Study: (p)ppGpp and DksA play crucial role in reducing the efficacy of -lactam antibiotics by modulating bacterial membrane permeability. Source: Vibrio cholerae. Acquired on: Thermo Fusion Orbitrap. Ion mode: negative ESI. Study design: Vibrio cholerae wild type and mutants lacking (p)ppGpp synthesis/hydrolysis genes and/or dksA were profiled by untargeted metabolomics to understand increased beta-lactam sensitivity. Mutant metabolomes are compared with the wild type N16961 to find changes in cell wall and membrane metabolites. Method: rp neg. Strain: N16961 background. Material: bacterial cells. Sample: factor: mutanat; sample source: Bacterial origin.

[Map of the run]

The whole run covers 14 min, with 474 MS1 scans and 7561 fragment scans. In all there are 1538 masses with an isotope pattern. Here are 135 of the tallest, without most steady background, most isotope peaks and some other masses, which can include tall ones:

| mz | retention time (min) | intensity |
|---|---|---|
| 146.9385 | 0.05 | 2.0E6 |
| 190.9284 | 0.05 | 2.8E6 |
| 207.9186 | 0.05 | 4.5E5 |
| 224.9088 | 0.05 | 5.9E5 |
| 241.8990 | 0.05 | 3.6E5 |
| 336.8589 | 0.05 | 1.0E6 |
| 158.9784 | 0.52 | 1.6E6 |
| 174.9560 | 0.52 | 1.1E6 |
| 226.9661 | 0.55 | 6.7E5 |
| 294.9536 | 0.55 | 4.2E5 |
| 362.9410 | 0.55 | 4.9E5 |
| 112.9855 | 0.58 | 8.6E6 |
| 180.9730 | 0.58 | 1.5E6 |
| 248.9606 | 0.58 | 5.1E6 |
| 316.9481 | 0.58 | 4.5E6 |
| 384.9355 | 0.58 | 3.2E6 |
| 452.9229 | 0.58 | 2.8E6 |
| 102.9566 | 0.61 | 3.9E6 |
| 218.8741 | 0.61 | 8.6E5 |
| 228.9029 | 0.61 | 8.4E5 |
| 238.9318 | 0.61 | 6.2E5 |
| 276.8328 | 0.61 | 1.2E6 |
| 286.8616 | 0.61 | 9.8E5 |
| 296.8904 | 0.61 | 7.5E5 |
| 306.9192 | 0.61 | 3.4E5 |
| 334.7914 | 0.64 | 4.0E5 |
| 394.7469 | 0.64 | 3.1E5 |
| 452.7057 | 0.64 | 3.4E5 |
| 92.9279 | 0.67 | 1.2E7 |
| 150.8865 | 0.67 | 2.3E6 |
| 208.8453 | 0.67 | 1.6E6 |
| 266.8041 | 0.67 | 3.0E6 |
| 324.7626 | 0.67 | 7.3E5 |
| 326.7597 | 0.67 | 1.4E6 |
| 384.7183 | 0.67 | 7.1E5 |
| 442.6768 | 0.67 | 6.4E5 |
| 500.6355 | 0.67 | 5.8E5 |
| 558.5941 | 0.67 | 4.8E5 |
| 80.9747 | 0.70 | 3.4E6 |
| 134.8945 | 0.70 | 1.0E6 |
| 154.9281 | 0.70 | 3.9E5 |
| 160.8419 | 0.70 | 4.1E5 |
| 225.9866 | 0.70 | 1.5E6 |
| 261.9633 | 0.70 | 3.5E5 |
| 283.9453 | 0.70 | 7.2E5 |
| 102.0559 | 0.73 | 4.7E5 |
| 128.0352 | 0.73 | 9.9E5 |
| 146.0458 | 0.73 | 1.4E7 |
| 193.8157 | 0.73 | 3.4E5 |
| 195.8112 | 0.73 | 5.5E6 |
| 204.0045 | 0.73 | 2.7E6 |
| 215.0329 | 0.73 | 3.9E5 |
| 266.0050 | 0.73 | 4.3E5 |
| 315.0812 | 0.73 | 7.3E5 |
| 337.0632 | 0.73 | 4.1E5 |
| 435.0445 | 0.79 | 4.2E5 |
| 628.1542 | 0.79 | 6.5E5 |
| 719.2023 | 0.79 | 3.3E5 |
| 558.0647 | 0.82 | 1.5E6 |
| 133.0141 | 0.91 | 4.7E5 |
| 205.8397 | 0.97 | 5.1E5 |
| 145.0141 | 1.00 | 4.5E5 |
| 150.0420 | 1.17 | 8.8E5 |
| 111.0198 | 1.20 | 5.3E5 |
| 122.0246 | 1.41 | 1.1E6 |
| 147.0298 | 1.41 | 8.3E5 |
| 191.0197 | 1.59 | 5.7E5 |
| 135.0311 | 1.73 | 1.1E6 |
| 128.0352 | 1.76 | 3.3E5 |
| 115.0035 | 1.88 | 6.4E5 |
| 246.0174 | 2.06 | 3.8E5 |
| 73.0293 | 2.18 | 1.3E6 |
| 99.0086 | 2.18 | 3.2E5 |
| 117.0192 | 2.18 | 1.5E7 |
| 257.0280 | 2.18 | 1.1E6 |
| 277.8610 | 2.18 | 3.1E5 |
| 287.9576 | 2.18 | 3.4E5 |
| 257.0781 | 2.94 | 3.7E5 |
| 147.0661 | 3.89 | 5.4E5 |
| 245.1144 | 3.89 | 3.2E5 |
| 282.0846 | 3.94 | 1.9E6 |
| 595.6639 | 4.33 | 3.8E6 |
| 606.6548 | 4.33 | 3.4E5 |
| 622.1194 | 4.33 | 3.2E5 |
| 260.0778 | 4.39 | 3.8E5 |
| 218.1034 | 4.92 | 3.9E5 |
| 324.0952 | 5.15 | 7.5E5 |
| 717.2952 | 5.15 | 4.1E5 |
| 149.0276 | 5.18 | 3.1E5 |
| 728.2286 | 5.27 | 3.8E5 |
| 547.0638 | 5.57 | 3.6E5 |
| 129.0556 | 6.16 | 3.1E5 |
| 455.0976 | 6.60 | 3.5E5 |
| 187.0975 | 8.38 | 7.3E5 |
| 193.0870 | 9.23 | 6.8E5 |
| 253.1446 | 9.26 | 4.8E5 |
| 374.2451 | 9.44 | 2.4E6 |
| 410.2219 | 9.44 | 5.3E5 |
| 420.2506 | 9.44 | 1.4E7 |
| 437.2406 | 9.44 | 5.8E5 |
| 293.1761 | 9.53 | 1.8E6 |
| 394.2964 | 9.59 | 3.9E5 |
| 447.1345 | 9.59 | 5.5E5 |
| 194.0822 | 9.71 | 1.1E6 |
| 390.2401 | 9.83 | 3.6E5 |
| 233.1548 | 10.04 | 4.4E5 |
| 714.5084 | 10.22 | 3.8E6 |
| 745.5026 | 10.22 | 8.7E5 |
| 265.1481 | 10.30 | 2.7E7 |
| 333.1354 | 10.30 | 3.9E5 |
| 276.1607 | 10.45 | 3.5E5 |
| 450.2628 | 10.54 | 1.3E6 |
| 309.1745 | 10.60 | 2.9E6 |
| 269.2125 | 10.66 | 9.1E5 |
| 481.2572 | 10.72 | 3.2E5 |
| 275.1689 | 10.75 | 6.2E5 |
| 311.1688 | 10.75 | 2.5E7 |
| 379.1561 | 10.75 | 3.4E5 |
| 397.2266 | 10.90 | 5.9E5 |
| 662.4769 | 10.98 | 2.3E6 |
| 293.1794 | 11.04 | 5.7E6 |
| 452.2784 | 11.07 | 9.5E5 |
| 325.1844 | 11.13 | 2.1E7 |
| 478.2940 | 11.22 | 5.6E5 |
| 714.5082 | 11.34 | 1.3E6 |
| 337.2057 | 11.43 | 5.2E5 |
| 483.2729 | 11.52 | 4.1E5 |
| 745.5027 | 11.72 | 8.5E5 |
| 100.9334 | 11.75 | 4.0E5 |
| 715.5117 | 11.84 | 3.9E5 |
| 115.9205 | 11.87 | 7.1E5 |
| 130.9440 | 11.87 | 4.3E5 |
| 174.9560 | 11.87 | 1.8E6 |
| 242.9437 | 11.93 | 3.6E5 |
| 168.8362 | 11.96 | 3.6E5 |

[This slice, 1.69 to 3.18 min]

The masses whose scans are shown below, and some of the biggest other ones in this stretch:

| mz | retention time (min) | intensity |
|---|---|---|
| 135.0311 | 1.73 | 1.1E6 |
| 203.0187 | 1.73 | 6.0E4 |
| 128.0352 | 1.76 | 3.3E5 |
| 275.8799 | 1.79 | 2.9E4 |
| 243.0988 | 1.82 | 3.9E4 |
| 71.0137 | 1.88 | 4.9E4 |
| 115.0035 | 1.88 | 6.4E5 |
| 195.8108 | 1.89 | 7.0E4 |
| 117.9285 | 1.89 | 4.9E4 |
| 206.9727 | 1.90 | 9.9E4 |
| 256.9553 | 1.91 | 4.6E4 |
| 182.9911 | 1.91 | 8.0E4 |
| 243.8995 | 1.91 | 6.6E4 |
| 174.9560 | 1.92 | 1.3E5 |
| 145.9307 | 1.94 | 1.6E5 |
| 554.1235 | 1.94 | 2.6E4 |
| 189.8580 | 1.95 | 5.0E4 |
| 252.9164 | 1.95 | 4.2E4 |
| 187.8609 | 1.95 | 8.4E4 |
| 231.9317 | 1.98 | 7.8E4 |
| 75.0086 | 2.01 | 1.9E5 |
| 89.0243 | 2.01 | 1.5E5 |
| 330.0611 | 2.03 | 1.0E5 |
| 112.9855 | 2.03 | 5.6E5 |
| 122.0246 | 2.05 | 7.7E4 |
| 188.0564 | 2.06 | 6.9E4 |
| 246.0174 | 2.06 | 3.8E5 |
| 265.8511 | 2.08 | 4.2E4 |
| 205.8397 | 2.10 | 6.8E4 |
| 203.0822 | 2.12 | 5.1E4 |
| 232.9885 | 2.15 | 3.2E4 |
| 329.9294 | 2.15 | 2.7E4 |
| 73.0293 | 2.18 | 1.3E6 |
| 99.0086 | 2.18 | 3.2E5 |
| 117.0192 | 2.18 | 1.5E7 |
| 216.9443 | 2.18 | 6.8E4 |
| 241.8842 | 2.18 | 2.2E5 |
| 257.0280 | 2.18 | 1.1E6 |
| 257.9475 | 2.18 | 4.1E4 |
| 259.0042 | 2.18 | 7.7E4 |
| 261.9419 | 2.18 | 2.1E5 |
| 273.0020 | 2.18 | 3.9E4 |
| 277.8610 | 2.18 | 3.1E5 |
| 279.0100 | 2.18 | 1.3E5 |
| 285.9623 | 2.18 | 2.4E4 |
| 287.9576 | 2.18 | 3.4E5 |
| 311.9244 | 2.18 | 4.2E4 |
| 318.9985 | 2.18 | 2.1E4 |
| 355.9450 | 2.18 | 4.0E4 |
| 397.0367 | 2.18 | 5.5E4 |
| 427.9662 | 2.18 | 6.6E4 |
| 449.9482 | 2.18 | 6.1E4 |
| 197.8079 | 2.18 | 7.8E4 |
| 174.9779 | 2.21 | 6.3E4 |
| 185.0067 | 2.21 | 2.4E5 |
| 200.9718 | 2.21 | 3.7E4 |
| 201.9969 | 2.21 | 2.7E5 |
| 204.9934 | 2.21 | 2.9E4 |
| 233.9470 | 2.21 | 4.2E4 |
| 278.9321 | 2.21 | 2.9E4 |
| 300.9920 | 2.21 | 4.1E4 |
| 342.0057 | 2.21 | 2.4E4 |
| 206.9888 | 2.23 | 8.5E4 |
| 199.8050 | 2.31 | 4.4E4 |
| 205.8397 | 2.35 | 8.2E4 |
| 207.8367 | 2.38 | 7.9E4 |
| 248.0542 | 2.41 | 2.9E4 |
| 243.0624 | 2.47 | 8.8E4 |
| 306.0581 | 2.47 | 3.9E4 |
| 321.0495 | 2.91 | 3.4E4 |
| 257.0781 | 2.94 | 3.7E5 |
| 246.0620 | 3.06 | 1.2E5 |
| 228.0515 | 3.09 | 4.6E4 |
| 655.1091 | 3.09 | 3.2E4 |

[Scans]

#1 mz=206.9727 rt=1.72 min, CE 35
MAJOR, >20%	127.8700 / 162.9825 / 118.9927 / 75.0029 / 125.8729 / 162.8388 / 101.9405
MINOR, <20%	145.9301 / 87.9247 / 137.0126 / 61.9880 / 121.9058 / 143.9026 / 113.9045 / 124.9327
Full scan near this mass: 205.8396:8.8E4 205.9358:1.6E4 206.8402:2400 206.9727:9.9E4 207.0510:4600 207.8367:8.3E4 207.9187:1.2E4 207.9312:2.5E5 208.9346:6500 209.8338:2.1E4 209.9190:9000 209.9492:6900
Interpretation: Likely inorganic or metal-containing ion. (p = 0.80)

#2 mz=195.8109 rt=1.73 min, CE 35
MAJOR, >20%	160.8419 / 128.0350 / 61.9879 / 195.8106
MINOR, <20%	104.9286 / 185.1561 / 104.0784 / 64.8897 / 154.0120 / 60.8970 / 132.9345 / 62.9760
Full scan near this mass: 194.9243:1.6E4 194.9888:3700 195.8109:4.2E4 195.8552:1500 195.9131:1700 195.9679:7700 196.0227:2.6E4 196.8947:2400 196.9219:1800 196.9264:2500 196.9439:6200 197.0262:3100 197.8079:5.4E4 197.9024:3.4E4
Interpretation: Likely inorganic or metal-containing ion. A better scan would help confirm this. (p = 0.74)

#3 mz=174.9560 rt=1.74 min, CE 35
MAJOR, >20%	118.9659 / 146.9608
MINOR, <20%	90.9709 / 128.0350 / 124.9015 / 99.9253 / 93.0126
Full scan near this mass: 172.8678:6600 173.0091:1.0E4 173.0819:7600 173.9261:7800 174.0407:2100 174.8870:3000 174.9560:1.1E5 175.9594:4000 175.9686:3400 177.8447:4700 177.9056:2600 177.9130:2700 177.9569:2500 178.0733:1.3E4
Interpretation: Likely calcium adduct ion: CaC3H3O6-. (p = 0.89)

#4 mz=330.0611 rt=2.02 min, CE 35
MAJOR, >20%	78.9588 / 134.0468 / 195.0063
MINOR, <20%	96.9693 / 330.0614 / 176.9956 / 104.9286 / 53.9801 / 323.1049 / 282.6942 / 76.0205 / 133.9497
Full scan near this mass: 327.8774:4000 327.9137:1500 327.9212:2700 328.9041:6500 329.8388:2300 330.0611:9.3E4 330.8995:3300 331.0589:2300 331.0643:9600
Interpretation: Level 2: Deoxyadenosine monophosphate | C10H14N5O6P | [M-H]- | Nc1ncnc2c1ncn2C1CC(O)C(COP(=O)(O)O)O1 Stereochemistry is not determined. (Nucleosides, nucleotides, and analogues > Purine nucleotides).
Fragment ions:
- 330.0614: C10H13N5O6P- precursor
- 195.0063: C5H8O6P-
- 176.9956: C5H6O5P-
- 134.0468: C5H4N5- deprotonated adenine
- 96.9693: H2O4P- dihydrogen phosphate
- 78.9588: O3P- metaphosphate

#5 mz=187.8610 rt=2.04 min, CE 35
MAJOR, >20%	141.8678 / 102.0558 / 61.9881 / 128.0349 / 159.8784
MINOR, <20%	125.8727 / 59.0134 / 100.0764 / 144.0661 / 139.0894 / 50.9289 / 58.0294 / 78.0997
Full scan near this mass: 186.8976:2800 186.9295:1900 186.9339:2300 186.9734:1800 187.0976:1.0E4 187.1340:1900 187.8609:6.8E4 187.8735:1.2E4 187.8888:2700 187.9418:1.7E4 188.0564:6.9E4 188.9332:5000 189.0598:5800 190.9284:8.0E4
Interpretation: Likely inorganic or metal-containing ion. (p = 0.80) The spectrum may be mixed.

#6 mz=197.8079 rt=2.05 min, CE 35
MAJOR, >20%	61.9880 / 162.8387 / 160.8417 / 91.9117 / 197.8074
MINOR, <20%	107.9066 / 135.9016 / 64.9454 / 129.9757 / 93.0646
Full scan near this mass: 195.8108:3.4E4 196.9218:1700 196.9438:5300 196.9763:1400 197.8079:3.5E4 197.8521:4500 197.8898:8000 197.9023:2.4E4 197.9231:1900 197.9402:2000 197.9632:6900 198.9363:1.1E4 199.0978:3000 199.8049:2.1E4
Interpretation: Likely inorganic or metal-containing ion. A better scan would help confirm this. (p = 0.65) The spectrum may be mixed.

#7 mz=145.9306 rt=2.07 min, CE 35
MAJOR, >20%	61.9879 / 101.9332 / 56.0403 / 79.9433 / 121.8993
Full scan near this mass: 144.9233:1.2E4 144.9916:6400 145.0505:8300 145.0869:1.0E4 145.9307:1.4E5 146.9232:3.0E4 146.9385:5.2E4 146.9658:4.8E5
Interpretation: Likely inorganic or metal-containing ion. (p = 0.65)

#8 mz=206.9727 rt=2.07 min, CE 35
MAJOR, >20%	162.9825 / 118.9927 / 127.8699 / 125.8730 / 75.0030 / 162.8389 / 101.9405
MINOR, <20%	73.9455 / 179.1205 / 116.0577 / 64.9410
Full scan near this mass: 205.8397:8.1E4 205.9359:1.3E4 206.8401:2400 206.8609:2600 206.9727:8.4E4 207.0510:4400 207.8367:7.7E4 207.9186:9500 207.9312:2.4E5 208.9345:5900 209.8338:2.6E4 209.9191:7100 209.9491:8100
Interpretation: Likely inorganic or metal-containing ion. (p = 0.80)

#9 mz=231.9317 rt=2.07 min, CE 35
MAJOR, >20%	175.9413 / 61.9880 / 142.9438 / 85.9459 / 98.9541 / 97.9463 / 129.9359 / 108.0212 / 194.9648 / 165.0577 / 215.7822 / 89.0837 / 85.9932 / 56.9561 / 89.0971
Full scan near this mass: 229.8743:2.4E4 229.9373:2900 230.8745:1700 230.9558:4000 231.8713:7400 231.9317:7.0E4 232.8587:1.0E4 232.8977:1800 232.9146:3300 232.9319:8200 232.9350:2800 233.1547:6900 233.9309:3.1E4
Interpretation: Likely inorganic or metal-containing ion. (p = 0.65)

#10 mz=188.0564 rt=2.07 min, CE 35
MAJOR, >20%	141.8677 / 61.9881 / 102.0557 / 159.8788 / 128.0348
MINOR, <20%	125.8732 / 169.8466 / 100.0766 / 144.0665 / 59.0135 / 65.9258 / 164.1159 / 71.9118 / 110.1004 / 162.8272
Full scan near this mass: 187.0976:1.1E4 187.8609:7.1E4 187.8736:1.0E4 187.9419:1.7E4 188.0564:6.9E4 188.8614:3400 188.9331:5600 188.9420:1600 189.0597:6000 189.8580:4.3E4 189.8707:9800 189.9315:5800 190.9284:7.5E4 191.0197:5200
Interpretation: Ion formula C7H10NO5-; adduct and structure open. Much of the strong signal is not assigned to this ion. The spectrum may be mixed.

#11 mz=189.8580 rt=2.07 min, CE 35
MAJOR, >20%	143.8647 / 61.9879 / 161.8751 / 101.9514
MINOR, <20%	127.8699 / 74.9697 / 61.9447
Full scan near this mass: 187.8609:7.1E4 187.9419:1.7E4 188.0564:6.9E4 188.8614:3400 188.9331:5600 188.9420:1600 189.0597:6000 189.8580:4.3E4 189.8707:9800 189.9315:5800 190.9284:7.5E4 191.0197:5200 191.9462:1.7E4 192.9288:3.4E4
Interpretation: Likely inorganic or metal-containing ion. (p = 0.80)

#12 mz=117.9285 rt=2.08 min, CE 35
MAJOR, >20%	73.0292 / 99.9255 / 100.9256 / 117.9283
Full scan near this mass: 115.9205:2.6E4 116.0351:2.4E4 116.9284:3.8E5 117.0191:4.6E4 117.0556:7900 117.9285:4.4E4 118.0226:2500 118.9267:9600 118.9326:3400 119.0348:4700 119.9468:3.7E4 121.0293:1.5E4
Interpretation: Likely inorganic or metal-containing ion. A better scan would help confirm this. (p = 0.78)

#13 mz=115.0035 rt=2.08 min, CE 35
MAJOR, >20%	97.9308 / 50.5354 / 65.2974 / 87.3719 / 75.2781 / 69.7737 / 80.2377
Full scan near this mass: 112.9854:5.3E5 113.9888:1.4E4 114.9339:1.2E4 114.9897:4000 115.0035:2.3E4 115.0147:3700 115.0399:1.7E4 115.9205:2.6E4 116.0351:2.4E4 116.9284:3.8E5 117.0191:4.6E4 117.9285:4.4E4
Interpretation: Ion formula C4H3O4-; adduct and structure open. A better scan would help confirm this. Much of the strong signal is not assigned to this ion. The spectrum may be mixed.

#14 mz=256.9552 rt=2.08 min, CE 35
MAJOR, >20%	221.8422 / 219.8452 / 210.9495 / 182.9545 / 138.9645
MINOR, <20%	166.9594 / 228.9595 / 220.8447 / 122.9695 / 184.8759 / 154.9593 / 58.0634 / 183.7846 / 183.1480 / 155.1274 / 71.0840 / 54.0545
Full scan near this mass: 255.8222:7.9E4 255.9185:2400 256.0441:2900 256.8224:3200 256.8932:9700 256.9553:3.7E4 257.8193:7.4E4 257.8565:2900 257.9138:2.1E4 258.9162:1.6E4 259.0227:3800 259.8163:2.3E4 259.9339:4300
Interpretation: Likely inorganic or metal-containing ion. (p = 0.80)

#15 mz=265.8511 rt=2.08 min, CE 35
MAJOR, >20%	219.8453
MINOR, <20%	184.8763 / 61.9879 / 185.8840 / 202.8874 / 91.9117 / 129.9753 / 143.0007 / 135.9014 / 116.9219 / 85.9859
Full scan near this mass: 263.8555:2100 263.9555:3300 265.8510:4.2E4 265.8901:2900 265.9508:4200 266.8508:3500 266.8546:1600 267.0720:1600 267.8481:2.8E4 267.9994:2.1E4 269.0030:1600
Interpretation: Likely inorganic or metal-containing ion. (p = 0.80)

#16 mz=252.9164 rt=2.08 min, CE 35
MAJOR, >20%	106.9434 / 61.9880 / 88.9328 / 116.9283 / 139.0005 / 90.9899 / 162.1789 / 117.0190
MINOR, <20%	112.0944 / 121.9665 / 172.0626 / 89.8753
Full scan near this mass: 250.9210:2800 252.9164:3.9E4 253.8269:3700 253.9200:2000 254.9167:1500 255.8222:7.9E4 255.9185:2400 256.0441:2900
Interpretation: Likely inorganic or metal-containing ion. A better scan would help confirm this. (p = 0.78)

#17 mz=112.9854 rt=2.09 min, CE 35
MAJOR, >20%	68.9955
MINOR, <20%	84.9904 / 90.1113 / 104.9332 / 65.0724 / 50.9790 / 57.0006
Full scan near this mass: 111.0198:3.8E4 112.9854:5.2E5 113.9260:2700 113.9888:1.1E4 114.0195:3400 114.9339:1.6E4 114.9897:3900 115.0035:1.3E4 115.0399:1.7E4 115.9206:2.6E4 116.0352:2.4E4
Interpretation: Ion formula probably C2F3O2-. (p = 0.62). Likely class: Carboxylic acids and derivatives.
Fragment ions:
- 68.9955: CF3- (CO2 lost)
Candidates for C2HF3O2 [M-H]-, with the chance of each:
- Trifluoroacetic acid, O=C(O)C(F)(F)F 0.50
- other 0.50

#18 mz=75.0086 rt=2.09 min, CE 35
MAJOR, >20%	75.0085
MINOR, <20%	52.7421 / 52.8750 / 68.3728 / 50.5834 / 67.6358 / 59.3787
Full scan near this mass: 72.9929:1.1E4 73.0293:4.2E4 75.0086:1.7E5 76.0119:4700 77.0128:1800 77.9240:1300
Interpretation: Ion formula C2H3O3-; adduct and structure open. A better scan would help confirm this.

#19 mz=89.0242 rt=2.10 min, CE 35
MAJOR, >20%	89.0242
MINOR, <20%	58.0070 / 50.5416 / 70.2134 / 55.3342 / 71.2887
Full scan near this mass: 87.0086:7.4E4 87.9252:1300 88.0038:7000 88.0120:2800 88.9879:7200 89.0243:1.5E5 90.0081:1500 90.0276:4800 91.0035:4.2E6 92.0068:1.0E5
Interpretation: Ion formula C3H5O3-; adduct and structure open. A better scan would help confirm this.

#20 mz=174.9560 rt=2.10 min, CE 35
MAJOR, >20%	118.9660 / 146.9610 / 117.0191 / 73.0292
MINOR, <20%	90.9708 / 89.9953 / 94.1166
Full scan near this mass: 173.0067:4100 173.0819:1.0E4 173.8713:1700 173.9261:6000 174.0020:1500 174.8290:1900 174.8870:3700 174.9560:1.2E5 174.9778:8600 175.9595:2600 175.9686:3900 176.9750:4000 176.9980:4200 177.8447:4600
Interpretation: Likely calcium adduct ion: CaC3H3O6-. (p = 0.89)

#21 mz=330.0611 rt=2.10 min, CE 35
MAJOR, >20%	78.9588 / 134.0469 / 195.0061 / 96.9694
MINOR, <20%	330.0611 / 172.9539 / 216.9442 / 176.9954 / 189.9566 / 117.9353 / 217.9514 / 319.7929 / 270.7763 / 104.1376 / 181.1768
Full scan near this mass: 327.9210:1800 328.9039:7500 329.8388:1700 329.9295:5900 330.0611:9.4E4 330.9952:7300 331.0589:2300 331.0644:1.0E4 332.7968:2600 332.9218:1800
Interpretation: Putatively Deoxyadenosine monophosphate (C10H14N5O6P, [M-H]-): Nc1ncnc2c1ncn2C1CC(O)C(COP(=O)(O)O)O1. Belongs to Nucleosides, nucleotides, and analogues / Purine nucleotides.
Fragment ions:
- 330.0611: C10H13N5O6P- precursor
- 195.0061: C5H8O6P-
- 176.9954: C5H6O5P-
- 134.0469: C5H4N5- deprotonated adenine
- 96.9694: H2O4P- dihydrogen phosphate
- 78.9588: O3P- metaphosphate

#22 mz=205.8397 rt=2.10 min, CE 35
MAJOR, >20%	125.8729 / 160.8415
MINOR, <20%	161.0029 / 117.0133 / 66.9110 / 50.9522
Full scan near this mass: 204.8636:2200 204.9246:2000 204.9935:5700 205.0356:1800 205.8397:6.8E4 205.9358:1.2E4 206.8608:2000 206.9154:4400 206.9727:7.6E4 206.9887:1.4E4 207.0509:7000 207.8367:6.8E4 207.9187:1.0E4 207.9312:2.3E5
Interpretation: Likely inorganic or metal-containing ion. (p = 0.80)

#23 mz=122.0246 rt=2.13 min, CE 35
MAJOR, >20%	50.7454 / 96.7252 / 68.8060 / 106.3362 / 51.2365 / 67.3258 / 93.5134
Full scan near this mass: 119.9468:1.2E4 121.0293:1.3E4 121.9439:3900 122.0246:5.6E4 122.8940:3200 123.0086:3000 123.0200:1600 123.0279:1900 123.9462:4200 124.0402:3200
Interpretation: Ion formula probably C6H4NO2-. A better scan would help confirm this. Much of the strong signal is not assigned to this ion.

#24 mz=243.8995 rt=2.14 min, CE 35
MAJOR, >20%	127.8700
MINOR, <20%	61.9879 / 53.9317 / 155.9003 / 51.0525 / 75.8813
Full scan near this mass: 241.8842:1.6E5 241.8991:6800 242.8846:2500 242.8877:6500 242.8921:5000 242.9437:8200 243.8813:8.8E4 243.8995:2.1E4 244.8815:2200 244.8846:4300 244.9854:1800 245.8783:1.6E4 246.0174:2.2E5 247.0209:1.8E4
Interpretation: Likely inorganic or metal-containing ion. A better scan would help confirm this. (p = 0.78) The spectrum may be mixed.

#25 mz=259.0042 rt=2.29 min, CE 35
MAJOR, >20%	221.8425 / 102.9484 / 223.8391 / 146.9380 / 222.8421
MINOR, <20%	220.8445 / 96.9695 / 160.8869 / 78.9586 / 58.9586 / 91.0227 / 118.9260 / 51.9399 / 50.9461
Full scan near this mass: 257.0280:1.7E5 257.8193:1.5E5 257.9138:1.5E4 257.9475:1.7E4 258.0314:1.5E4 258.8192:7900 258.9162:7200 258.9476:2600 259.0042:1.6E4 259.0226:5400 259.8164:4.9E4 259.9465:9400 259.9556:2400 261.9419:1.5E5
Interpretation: Likely inorganic or metal-containing ion. (p = 0.65) The spectrum may be mixed.

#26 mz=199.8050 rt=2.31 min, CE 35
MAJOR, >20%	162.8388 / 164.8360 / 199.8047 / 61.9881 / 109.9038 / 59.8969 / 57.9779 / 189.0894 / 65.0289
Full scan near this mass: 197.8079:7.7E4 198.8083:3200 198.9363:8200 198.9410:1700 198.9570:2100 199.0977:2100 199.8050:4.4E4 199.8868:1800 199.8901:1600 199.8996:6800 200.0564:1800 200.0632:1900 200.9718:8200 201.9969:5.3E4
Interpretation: Likely inorganic or metal-containing ion. (p = 0.65)

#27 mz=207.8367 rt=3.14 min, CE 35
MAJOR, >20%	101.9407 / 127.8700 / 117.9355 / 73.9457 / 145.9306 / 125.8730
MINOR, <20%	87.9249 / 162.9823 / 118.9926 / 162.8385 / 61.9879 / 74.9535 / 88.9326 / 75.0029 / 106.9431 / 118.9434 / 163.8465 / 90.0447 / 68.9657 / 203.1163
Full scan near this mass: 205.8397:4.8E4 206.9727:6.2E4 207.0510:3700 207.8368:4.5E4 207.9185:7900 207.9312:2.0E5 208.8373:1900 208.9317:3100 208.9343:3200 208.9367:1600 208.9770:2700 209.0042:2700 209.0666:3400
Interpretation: Likely inorganic or metal-containing ion. (p = 0.80) The spectrum may be mixed.

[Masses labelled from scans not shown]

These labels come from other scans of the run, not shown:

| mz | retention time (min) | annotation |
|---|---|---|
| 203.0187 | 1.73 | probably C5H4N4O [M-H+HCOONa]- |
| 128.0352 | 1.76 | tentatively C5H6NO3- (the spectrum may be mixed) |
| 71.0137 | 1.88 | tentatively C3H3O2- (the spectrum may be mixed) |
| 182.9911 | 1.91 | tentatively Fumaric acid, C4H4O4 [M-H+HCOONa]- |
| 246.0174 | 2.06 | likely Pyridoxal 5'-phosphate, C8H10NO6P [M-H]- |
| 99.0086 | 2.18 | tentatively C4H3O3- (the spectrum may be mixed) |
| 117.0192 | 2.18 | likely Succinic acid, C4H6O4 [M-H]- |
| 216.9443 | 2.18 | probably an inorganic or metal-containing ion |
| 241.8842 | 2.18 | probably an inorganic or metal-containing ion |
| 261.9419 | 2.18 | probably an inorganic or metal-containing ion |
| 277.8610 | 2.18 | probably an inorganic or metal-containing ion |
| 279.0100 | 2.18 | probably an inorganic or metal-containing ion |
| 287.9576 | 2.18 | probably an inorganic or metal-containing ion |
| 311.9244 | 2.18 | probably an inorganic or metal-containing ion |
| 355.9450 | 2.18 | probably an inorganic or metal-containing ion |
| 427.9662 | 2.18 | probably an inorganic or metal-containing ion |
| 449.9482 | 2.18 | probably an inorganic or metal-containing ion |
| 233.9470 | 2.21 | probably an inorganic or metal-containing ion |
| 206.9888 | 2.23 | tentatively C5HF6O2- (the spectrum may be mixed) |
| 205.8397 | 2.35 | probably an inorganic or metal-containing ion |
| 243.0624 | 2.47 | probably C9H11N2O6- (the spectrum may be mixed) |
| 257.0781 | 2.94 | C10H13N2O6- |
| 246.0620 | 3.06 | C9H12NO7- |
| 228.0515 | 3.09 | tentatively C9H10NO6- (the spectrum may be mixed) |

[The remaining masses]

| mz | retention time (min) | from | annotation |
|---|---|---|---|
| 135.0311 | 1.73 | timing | probably [M-H]- of the molecule that gives 203.0187 (C5H4N4O) |
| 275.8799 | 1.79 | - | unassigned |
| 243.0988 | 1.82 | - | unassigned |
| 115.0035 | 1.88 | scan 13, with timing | probably [M-H]- of the molecule that gives 182.9911 (tentatively Fumaric acid) |
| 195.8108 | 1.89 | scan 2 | probably an inorganic or metal-containing ion |
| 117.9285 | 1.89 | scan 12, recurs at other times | probably an inorganic or metal-containing ion (perhaps background, or a peak's tail) |
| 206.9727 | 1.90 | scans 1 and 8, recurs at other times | probably an inorganic or metal-containing ion (perhaps background, or a peak's tail) |
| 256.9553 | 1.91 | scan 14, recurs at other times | probably an inorganic or metal-containing ion (perhaps background, or a peak's tail) |
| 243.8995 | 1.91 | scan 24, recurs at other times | probably an inorganic or metal-containing ion (perhaps background, or a peak's tail) |
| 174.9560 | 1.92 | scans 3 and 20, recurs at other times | probably a calcium adduct ion (perhaps background, or a peak's tail) |
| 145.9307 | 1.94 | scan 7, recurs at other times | probably an inorganic or metal-containing ion (perhaps background, or a peak's tail) |
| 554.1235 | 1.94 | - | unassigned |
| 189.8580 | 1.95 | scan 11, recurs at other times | probably an inorganic or metal-containing ion (perhaps background, or a peak's tail) |
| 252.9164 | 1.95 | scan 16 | probably an inorganic or metal-containing ion |
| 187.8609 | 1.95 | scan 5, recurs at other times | probably an inorganic or metal-containing ion (perhaps background, or a peak's tail) |
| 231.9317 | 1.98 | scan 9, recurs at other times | probably an inorganic or metal-containing ion (perhaps background, or a peak's tail) |
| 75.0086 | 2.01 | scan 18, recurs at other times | probably C2H3O3- (perhaps background, or a peak's tail) |
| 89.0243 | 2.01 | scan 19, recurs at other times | probably C3H5O3- (perhaps background, or a peak's tail) |
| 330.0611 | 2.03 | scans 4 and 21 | putatively Deoxyadenosine monophosphate, C10H14N5O6P [M-H]- |
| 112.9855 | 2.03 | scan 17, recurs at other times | tentatively C2F3O2- (perhaps background, or a peak's tail) |
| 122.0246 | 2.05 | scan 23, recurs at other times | tentatively C6H4NO2- (the spectrum may be mixed) (perhaps background, or a peak's tail) |
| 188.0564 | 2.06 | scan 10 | probably C7H10NO5- (the spectrum may be mixed) |
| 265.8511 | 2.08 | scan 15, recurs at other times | probably an inorganic or metal-containing ion (perhaps background, or a peak's tail) |
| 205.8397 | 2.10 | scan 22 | probably an inorganic or metal-containing ion |
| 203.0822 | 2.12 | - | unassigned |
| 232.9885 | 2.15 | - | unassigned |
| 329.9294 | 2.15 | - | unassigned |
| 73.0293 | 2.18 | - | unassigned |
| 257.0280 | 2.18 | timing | probably [2M+Na-2H]- of the molecule that gives 117.0192 (likely Succinic acid) |
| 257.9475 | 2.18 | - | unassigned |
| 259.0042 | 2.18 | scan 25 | probably an inorganic or metal-containing ion |
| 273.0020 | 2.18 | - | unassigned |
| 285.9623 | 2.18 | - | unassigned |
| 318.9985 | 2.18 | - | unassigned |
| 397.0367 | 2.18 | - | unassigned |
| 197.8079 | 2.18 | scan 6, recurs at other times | probably an inorganic or metal-containing ion (perhaps background, or a peak's tail) |
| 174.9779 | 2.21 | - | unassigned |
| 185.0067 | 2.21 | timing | probably [M-H+HCOONa]- of the molecule that gives 117.0192 (likely Succinic acid) |
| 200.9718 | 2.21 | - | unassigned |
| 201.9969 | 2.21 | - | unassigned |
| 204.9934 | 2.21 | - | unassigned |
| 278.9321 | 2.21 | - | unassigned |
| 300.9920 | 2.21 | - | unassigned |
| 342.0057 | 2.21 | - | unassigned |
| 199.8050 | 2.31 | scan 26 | probably an inorganic or metal-containing ion |
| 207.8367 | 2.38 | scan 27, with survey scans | probably an isotope peak of 205.8397 |
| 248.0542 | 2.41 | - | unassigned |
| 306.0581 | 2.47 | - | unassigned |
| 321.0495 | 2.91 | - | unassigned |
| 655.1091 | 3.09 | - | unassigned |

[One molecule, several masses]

- At 1.73 min, 2 masses probably come from one molecule, C5H4N4O: 203.0187 [M-H+HCOONa]- and 135.0311 [M-H]-.
- At 1.91 min, 2 masses probably come from one molecule, tentatively Fumaric acid (C4H4O4): 182.9911 [M-H+HCOONa]- and 115.0035 [M-H]-.
- At 2.18 min, 3 masses probably come from one molecule, likely Succinic acid (C4H6O4): 117.0192 [M-H]-, 185.0067 [M-H+HCOONa]- and 257.0280 [2M+Na-2H]-.